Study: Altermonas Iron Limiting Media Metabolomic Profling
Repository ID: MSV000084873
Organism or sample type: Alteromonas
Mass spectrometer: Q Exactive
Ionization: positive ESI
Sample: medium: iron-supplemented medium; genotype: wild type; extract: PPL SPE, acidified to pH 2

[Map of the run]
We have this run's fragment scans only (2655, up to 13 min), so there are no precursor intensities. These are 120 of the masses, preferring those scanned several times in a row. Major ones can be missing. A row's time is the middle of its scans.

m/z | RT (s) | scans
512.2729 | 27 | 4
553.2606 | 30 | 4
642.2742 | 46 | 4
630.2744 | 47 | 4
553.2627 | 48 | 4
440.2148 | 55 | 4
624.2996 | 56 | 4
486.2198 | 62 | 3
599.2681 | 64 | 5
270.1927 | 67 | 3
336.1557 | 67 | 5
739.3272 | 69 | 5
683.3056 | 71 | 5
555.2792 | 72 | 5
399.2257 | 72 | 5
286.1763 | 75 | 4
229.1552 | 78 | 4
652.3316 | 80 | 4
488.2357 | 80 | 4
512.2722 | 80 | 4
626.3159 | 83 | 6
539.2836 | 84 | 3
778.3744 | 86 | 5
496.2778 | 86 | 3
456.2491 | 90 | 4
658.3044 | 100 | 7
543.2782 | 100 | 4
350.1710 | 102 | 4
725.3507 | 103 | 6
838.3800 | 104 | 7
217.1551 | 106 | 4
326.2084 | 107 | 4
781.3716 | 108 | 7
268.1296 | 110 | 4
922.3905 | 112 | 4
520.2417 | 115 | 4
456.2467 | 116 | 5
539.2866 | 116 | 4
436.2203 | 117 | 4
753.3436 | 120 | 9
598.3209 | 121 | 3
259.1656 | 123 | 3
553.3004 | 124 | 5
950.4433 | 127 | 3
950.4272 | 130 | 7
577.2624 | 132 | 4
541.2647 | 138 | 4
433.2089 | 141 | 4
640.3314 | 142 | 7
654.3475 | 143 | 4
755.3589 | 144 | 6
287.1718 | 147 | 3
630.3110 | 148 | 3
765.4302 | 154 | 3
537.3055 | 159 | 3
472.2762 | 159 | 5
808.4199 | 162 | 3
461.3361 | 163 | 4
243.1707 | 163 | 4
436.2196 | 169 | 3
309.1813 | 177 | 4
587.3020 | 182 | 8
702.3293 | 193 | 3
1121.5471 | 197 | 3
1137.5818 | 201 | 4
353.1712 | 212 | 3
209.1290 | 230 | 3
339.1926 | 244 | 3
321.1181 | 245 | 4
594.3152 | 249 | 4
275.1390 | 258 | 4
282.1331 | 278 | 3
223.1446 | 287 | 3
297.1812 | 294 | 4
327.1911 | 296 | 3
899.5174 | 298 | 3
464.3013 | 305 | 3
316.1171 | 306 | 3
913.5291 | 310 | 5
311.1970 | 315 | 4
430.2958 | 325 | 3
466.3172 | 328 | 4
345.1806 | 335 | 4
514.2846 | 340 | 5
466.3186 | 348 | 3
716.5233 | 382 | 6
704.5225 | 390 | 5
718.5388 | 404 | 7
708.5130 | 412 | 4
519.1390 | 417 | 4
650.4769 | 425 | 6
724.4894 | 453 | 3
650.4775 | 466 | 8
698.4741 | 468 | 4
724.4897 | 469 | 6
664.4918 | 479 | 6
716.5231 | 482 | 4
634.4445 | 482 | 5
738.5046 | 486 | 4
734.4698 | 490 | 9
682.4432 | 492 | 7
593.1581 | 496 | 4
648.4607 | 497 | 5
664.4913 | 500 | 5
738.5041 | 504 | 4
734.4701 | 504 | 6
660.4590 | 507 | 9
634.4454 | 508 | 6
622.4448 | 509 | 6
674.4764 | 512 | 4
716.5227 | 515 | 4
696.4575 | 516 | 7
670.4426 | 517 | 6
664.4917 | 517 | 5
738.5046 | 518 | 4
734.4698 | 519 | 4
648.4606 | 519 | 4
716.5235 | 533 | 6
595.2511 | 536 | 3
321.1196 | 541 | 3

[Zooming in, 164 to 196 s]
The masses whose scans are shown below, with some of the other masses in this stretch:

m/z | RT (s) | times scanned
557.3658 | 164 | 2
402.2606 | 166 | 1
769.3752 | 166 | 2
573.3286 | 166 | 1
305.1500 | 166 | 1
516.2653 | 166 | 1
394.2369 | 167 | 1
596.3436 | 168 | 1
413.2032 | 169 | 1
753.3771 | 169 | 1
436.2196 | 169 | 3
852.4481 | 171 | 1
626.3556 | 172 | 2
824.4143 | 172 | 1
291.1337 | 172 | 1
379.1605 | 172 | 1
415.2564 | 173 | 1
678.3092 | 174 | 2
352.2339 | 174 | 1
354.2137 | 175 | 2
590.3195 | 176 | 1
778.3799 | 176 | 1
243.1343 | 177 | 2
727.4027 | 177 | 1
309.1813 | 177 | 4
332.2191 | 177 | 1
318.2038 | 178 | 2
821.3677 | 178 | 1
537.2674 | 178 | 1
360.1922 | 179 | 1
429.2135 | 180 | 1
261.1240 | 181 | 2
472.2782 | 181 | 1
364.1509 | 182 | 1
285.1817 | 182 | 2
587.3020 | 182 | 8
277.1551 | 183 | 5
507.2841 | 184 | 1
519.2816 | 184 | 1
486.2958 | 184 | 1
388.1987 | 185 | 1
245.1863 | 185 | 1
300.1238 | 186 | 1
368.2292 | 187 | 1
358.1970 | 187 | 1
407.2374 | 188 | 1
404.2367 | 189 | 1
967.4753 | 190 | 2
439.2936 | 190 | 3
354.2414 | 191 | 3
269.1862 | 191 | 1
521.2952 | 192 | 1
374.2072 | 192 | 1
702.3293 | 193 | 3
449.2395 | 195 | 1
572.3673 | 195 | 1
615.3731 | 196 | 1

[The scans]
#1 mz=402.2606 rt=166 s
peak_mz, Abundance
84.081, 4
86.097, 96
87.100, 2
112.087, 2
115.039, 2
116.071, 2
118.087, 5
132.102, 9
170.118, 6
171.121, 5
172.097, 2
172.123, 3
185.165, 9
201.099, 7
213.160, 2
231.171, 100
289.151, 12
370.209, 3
Small ions: 132.102 C6H14NO2+, 86.097 C5H12N+. Possible markers: 86.097 (leucine or isoleucine immonium). Ranked ion formulas (unconfirmed): C19H36N3O6+ 0.27.

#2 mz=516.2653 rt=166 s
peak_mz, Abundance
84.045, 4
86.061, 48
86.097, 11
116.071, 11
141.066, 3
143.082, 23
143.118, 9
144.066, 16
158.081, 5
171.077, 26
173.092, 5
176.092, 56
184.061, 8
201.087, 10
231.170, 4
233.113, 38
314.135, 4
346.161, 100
Small ions: 171.077 C7H11N2O3+, 144.066 C6H10NO3+, 143.118 C7H15N2O+, 143.082 C6H11N2O2+, 116.071 C5H10NO2+, 86.097 C5H12N+, 86.061 C4H8NO+.

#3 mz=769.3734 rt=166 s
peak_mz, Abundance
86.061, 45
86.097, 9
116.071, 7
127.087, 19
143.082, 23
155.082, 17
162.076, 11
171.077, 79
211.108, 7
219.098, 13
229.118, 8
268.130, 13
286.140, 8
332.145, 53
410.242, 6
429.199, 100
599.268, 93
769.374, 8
Small ions: 171.077 C7H11N2O3+, 155.082 C7H11N2O2+, 143.082 C6H11N2O2+, 127.087 C6H11N2O+, 116.071 C5H10NO2+, 86.097 C5H12N+, 86.061 C4H8NO+.

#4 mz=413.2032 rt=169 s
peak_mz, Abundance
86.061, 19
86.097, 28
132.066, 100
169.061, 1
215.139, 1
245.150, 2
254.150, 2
Ion C18H29N4O7+, likely [M+H]+ of C18H28N4O7; structure open. Confidence 0.76.
Assigned peaks: 86.061: C4H8NO+; 86.097: C5H12N+; 132.066: C5H10NO3+

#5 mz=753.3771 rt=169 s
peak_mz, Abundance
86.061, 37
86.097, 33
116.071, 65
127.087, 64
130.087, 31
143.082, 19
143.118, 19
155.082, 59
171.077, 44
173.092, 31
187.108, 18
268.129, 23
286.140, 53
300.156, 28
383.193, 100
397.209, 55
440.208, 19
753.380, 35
Small ions: 173.092 C7H13N2O3+, 171.077 C7H11N2O3+, 155.082 C7H11N2O2+, 143.118 C7H15N2O+, 143.082 C6H11N2O2+, 130.087 C6H12NO2+, 127.087 C6H11N2O+, 116.071 C5H10NO2+, 86.097 C5H12N+, 86.061 C4H8NO+. Possible markers: 86.097 (leucine or isoleucine immonium). Ranked ion formulas (unconfirmed): C32H57N4O16+ 0.20.

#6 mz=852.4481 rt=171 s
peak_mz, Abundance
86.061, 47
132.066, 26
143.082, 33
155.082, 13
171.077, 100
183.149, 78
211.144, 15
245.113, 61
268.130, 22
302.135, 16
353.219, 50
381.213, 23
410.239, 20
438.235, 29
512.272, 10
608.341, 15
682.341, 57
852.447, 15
Ion C38H62N9O13+, likely [M+H]+ of C38H61N9O13; structure open. Confidence 0.79.
Assigned peaks: 86.061: C4H8NO+; 132.066: C5H10NO3+; 143.082: C6H11N2O2+; 155.082: C7H11N2O2+; 171.077: C7H11N2O3+; 183.149: C10H19N2O+; 211.144: C11H19N2O2+; 245.113: C10H17N2O5+; 268.130: C12H18N3O4+; 302.135: C12H20N3O6+; 852.447: C38H62N9O13+ (precursor)

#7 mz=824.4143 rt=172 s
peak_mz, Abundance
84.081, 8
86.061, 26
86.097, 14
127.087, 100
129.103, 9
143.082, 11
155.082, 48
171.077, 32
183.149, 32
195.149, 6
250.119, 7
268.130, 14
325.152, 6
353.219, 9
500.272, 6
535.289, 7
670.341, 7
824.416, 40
Ion C36H58N9O13+, likely [M+H]+ of C36H57N9O13; structure open. Confidence 0.80.
Assigned peaks: 84.081: C5H10N+; 86.061: C4H8NO+; 86.097: C5H12N+; 127.087: C6H11N2O+; 129.103: C6H13N2O+; 143.082: C6H11N2O2+; 155.082: C7H11N2O2+; 171.077: C7H11N2O3+; 183.149: C10H19N2O+; 195.149: C11H19N2O+; 250.119: C12H16N3O3+; 824.416: C36H58N9O13+ (precursor)

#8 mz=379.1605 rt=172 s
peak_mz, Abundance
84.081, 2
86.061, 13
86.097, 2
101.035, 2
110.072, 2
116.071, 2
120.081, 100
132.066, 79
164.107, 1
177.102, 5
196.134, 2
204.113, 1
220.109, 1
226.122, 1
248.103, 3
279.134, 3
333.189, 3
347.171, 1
Small ions: 132.066 C5H10NO3+, 120.081 C8H10N+, 86.061 C4H8NO+. Possible markers: 120.081 (phenylalanine immonium).

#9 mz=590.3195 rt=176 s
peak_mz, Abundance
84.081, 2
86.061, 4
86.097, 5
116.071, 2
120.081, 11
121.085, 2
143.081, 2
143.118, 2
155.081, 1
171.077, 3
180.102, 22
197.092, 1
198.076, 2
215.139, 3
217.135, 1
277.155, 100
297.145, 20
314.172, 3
Small ions: 120.081 C8H10N+, 86.097 C5H12N+.

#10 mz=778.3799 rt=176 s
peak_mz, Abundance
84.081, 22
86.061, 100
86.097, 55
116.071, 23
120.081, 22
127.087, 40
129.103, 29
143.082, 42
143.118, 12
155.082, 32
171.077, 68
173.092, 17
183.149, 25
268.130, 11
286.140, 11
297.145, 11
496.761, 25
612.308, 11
Small ions: 173.092 C7H13N2O3+, 171.077 C7H11N2O3+, 155.082 C7H11N2O2+, 143.082 C6H11N2O2+, 129.103 C6H13N2O+, 127.087 C6H11N2O+, 120.081 C8H10N+, 116.071 C5H10NO2+, 86.097 C5H12N+, 86.061 C4H8NO+, 84.081 C5H10N+. Possible markers: 120.081 (phenylalanine immonium), 86.097 (leucine or isoleucine immonium), 84.081 (lysine or pipecolate immonium).

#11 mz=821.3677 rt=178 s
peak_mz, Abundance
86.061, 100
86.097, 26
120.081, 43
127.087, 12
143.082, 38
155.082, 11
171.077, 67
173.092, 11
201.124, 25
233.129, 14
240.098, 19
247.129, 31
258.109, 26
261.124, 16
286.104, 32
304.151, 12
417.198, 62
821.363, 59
Small ions: 173.092 C7H13N2O3+, 171.077 C7H11N2O3+, 155.082 C7H11N2O2+, 143.082 C6H11N2O2+, 127.087 C6H11N2O+, 120.081 C8H10N+, 86.097 C5H12N+, 86.061 C4H8NO+. Possible markers: 120.081 (phenylalanine immonium), 86.097 (leucine or isoleucine immonium).

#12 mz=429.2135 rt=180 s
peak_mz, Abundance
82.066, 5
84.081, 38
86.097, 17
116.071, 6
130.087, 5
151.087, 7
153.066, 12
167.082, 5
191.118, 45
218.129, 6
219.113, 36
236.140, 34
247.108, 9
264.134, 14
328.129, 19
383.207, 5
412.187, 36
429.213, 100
Best ion formula, uncertain: C22H29N4O5+. Confidence 0.78.
Assigned peaks: 82.066: C5H8N+; 84.081: C5H10N+; 86.097: C5H12N+; 116.071: C5H10NO2+; 130.087: C6H12NO2+; 151.087: C8H11N2O+; 153.066: C7H9N2O2+; 167.082: C8H11N2O2+; 191.118: C11H15N2O+; 218.129: C12H16N3O+; 219.113: C12H15N2O2+; 236.140: C12H18N3O2+; 247.108: C13H15N2O3+; 264.134: C13H18N3O3+; 328.129: C17H18N3O4+; 383.207: C21H27N4O3+; 412.187: C22H26N3O5+; 429.213: C22H29N4O5+ (precursor)

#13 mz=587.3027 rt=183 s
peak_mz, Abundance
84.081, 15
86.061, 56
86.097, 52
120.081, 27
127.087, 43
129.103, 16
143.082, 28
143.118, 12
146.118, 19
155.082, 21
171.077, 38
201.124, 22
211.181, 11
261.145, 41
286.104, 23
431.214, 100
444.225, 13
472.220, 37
Ion C25H43N6O10+, likely [M+H]+ of C25H42N6O10; structure open. Confidence 0.75.
Assigned peaks: 84.081: C5H10N+; 86.061: C4H8NO+; 86.097: C5H12N+; 120.081: C8H10N+; 127.087: C6H11N2O+; 129.103: C6H13N2O+; 143.082: C6H11N2O2+; 143.118: C7H15N2O+; 146.118: C7H16NO2+; 155.082: C7H11N2O2+; 171.077: C7H11N2O3+; 201.124: C9H17N2O3+; 211.181: C12H23N2O+; 261.145: C11H21N2O5+; 286.104: C11H16N3O6+; 431.214: C18H31N4O8+

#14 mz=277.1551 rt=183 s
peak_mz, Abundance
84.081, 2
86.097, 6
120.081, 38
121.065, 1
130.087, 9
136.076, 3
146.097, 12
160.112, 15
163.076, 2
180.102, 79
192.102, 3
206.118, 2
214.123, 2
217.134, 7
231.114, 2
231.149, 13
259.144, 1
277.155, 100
Tentatively COC(=O)C(Cc1ccccc1)NC(=O)C1CCCN1 or a related isomer (C15H20N2O3, [M+H]+). Confidence 0.65. Likely class: Carboxylic acids and derivatives.
Assigned peaks: 86.097: C5H12N+; 120.081: C8H10N+; 130.087: C6H12NO2+; 136.076: C8H10NO+; 146.097: C10H12N+; 160.112: C11H14N+; 180.102: C10H14NO2+; 192.102: C11H14NO2+; 217.134: C13H17N2O+; 231.149: C14H19N2O+; 277.155: C15H21N2O3+ (precursor)

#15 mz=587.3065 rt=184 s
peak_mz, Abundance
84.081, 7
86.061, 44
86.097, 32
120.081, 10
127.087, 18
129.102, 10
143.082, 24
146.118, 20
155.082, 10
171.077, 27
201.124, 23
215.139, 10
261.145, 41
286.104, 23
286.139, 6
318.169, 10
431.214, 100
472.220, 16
Ion C25H43N6O10+, likely [M+H]+ of C25H42N6O10; structure open. Confidence 0.75.
Assigned peaks: 84.081: C5H10N+; 86.061: C4H8NO+; 86.097: C5H12N+; 120.081: C8H10N+; 127.087: C6H11N2O+; 129.102: C6H13N2O+; 143.082: C6H11N2O2+; 146.118: C7H16NO2+; 155.082: C7H11N2O2+; 171.077: C7H11N2O3+; 201.124: C9H17N2O3+; 215.139: C10H19N2O3+; 261.145: C11H21N2O5+; 286.104: C11H16N3O6+; 286.139: C12H20N3O5+; 431.214: C18H31N4O8+

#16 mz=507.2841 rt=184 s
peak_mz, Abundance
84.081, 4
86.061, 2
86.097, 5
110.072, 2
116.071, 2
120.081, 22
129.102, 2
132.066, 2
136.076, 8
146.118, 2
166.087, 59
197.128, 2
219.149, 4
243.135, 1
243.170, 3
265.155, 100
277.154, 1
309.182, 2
Best ion formula, uncertain: C25H39N4O7+. A better scan would help confirm this. Confidence 0.68.
Assigned peaks: 86.097: C5H12N+; 120.081: C8H10N+; 136.076: C8H10NO+; 166.087: C9H12NO2+; 265.155: C14H21N2O3+

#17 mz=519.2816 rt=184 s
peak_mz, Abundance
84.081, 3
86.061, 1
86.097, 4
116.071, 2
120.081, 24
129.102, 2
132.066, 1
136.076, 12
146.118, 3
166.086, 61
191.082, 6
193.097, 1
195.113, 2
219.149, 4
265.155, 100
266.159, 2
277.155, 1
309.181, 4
Best ion formula, uncertain: C26H39N4O7+. Confidence 0.51.
Assigned peaks: 120.081: C8H10N+; 136.076: C8H10NO+; 166.086: C9H12NO2+; 191.082: C10H11N2O2+; 265.155: C14H21N2O3+

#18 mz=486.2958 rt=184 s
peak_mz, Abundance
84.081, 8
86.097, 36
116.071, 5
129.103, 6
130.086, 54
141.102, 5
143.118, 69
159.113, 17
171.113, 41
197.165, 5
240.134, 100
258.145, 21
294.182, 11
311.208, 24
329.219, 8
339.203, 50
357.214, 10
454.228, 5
Small ions: 159.113 C7H15N2O2+, 143.118 C7H15N2O+, 130.086 C6H12NO2+, 129.103 C6H13N2O+, 116.071 C5H10NO2+, 86.097 C5H12N+, 84.081 C5H10N+. Possible markers: 86.097 (leucine or isoleucine immonium).

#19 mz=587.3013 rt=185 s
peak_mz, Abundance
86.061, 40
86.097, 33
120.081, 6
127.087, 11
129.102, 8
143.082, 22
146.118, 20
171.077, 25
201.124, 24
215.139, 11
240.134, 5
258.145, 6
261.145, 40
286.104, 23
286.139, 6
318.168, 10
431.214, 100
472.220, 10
Ion C25H43N6O10+, likely [M+H]+ of C25H42N6O10; structure open. Confidence 0.75.
Assigned peaks: 86.061: C4H8NO+; 86.097: C5H12N+; 120.081: C8H10N+; 127.087: C6H11N2O+; 129.102: C6H13N2O+; 143.082: C6H11N2O2+; 146.118: C7H16NO2+; 171.077: C7H11N2O3+; 201.124: C9H17N2O3+; 215.139: C10H19N2O3+; 240.134: C11H18N3O3+; 258.145: C11H20N3O4+; 261.145: C11H21N2O5+; 286.104: C11H16N3O6+; 286.139: C12H20N3O5+; 318.168: C13H24N3O6+; 431.214: C18H31N4O8+

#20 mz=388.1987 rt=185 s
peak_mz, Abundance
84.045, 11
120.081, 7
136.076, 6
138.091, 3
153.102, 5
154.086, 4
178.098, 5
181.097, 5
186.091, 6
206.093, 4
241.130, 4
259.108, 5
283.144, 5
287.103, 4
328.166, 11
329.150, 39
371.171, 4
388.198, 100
Ion C19H26N5O4+, likely [M+H]+ of C19H25N5O4; structure open. Confidence 0.74. Likely class: Carboxylic acids and derivatives.
Assigned peaks: 84.045: C4H6NO+; 120.081: C8H10N+; 136.076: C8H10NO+; 138.091: C8H12NO+; 153.102: C8H13N2O+; 154.086: C8H12NO2+; 178.098: C9H12N3O+; 181.097: C9H13N2O2+; 186.091: C12H12NO+; 206.093: C10H12N3O2+; 241.130: C10H17N4O3+; 259.108: C14H15N2O3+; 283.144: C17H19N2O2+; 287.103: C15H15N2O4+; 328.166: C18H22N3O3+; 329.150: C18H21N2O4+; 371.171: C19H23N4O4+; 388.198: C19H26N5O4+ (precursor)

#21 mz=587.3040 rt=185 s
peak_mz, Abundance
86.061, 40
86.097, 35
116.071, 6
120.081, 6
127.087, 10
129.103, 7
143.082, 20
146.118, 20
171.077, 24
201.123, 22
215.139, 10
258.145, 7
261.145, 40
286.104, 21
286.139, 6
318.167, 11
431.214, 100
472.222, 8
Ion C25H43N6O10+, likely [M+H]+ of C25H42N6O10; structure open. Confidence 0.75.
Assigned peaks: 86.061: C4H8NO+; 86.097: C5H12N+; 116.071: C5H10NO2+; 120.081: C8H10N+; 127.087: C6H11N2O+; 129.103: C6H13N2O+; 143.082: C6H11N2O2+; 146.118: C7H16NO2+; 171.077: C7H11N2O3+; 201.123: C9H17N2O3+; 215.139: C10H19N2O3+; 258.145: C11H20N3O4+; 261.145: C11H21N2O5+; 286.104: C11H16N3O6+; 318.167: C13H24N3O6+; 431.214: C18H31N4O8+

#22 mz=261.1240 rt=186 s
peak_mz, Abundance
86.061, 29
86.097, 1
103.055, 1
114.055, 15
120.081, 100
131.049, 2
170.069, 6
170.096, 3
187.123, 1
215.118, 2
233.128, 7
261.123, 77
Likely cyclo(-L-Phe-D-6-Hyp), O=C1C(Cc2ccccc2)N=C(O)C2(O)CCCN12 or a close isomer (C14H16N2O3, [M+H]+). Confidence 0.73. Likely class: Carboxylic acids and derivatives.
Assigned peaks: 86.061: C4H8NO+; 114.055: C5H8NO2+; 120.081: C8H10N+; 233.128: C13H17N2O2+; 261.123: C14H17N2O3+ (precursor)

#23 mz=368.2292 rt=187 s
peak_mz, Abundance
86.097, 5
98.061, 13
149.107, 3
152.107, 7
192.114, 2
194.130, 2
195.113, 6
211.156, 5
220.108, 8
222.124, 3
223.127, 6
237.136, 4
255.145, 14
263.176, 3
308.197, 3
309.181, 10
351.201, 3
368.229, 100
Ranked ion formulas (unconfirmed): C17H30N5O4+ 0.76. The first would be C17H29N5O4 as [M+H]+. Under C17H30N5O4+: assigned ions: 309.181 C16H25N2O4+, 308.197 C16H26N3O3+, 263.176 C15H23N2O2+, 255.145 C11H19N4O3+, 237.136 C11H17N4O2+, 222.124 C11H16N3O2+, 220.108 C11H14N3O2+, 211.156 C10H19N4O+, 195.113 C10H15N2O2+, 192.114 C10H14N3O+, 152.107 C9H14NO+, 149.107 C9H13N2+, 98.061 C5H8NO+, 86.097 C5H12N+.

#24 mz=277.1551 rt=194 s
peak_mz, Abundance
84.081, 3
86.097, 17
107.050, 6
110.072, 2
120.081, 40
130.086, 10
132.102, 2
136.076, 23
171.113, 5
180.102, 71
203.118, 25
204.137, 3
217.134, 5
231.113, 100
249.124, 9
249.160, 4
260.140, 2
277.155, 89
Best ion formula, uncertain: C15H21N2O3+. Confidence 0.68.
Assigned peaks: 86.097: C5H12N+; 107.050: C7H7O+; 120.081: C8H10N+; 130.086: C6H12NO2+; 136.076: C8H10NO+; 171.113: C8H15N2O2+; 180.102: C10H14NO2+; 203.118: C12H15N2O+; 217.134: C13H17N2O+; 231.113: C13H15N2O2+; 249.124: C13H17N2O3+; 249.160: C14H21N2O2+; 277.155: C15H21N2O3+ (precursor)

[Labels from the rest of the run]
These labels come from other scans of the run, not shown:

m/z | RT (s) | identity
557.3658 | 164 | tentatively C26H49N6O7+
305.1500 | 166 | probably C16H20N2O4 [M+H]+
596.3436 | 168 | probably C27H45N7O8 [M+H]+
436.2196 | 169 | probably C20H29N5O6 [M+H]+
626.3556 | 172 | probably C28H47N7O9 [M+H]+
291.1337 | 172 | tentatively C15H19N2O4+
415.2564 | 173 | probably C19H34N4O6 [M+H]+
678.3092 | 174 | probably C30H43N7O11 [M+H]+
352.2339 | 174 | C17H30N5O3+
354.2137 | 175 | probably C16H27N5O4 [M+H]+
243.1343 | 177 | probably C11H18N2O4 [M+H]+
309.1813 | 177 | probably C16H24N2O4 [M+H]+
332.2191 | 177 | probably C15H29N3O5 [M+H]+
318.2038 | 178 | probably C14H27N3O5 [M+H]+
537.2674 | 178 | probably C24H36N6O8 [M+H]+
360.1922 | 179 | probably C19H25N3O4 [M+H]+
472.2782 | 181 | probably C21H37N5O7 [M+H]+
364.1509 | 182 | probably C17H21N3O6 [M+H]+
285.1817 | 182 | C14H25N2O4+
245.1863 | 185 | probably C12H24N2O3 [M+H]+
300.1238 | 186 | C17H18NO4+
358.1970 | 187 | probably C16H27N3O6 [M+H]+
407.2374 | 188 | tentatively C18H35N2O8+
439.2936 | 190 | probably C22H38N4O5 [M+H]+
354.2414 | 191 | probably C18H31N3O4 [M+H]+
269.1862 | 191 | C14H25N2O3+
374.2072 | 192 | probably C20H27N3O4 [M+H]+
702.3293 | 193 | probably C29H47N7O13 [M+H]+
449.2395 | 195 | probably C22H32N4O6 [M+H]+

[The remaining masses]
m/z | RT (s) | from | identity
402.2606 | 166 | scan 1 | unknown
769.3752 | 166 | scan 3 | unknown
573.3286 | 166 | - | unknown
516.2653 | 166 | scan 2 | unknown
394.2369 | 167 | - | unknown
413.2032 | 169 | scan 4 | probably C18H28N4O7 [M+H]+
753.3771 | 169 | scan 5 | unknown
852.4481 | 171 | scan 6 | probably C38H61N9O13 [M+H]+
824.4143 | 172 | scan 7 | probably C36H57N9O13 [M+H]+
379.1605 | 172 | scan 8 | unknown
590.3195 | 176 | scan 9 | unknown
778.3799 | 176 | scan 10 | unknown
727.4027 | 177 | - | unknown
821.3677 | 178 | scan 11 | unknown
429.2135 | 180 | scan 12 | tentatively C22H29N4O5+
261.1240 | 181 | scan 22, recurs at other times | likely cyclo(-L-Phe-D-6-Hyp) or an isomer, C14H16N2O3 [M+H]+ (perhaps background, or a peak's tail)
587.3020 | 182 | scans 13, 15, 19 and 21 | probably C25H42N6O10 [M+H]+
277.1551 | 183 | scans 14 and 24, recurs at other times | tentatively COC(=O)C(Cc1ccccc1)NC(=O)C1CCCN1 or an isomer, C15H20N2O3 [M+H]+ (perhaps background, or a peak's tail)
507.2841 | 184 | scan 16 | tentatively C25H39N4O7+
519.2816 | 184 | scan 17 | tentatively C26H39N4O7+
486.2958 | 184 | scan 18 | unknown
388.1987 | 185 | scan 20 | probably C19H25N5O4 [M+H]+
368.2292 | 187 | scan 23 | unknown
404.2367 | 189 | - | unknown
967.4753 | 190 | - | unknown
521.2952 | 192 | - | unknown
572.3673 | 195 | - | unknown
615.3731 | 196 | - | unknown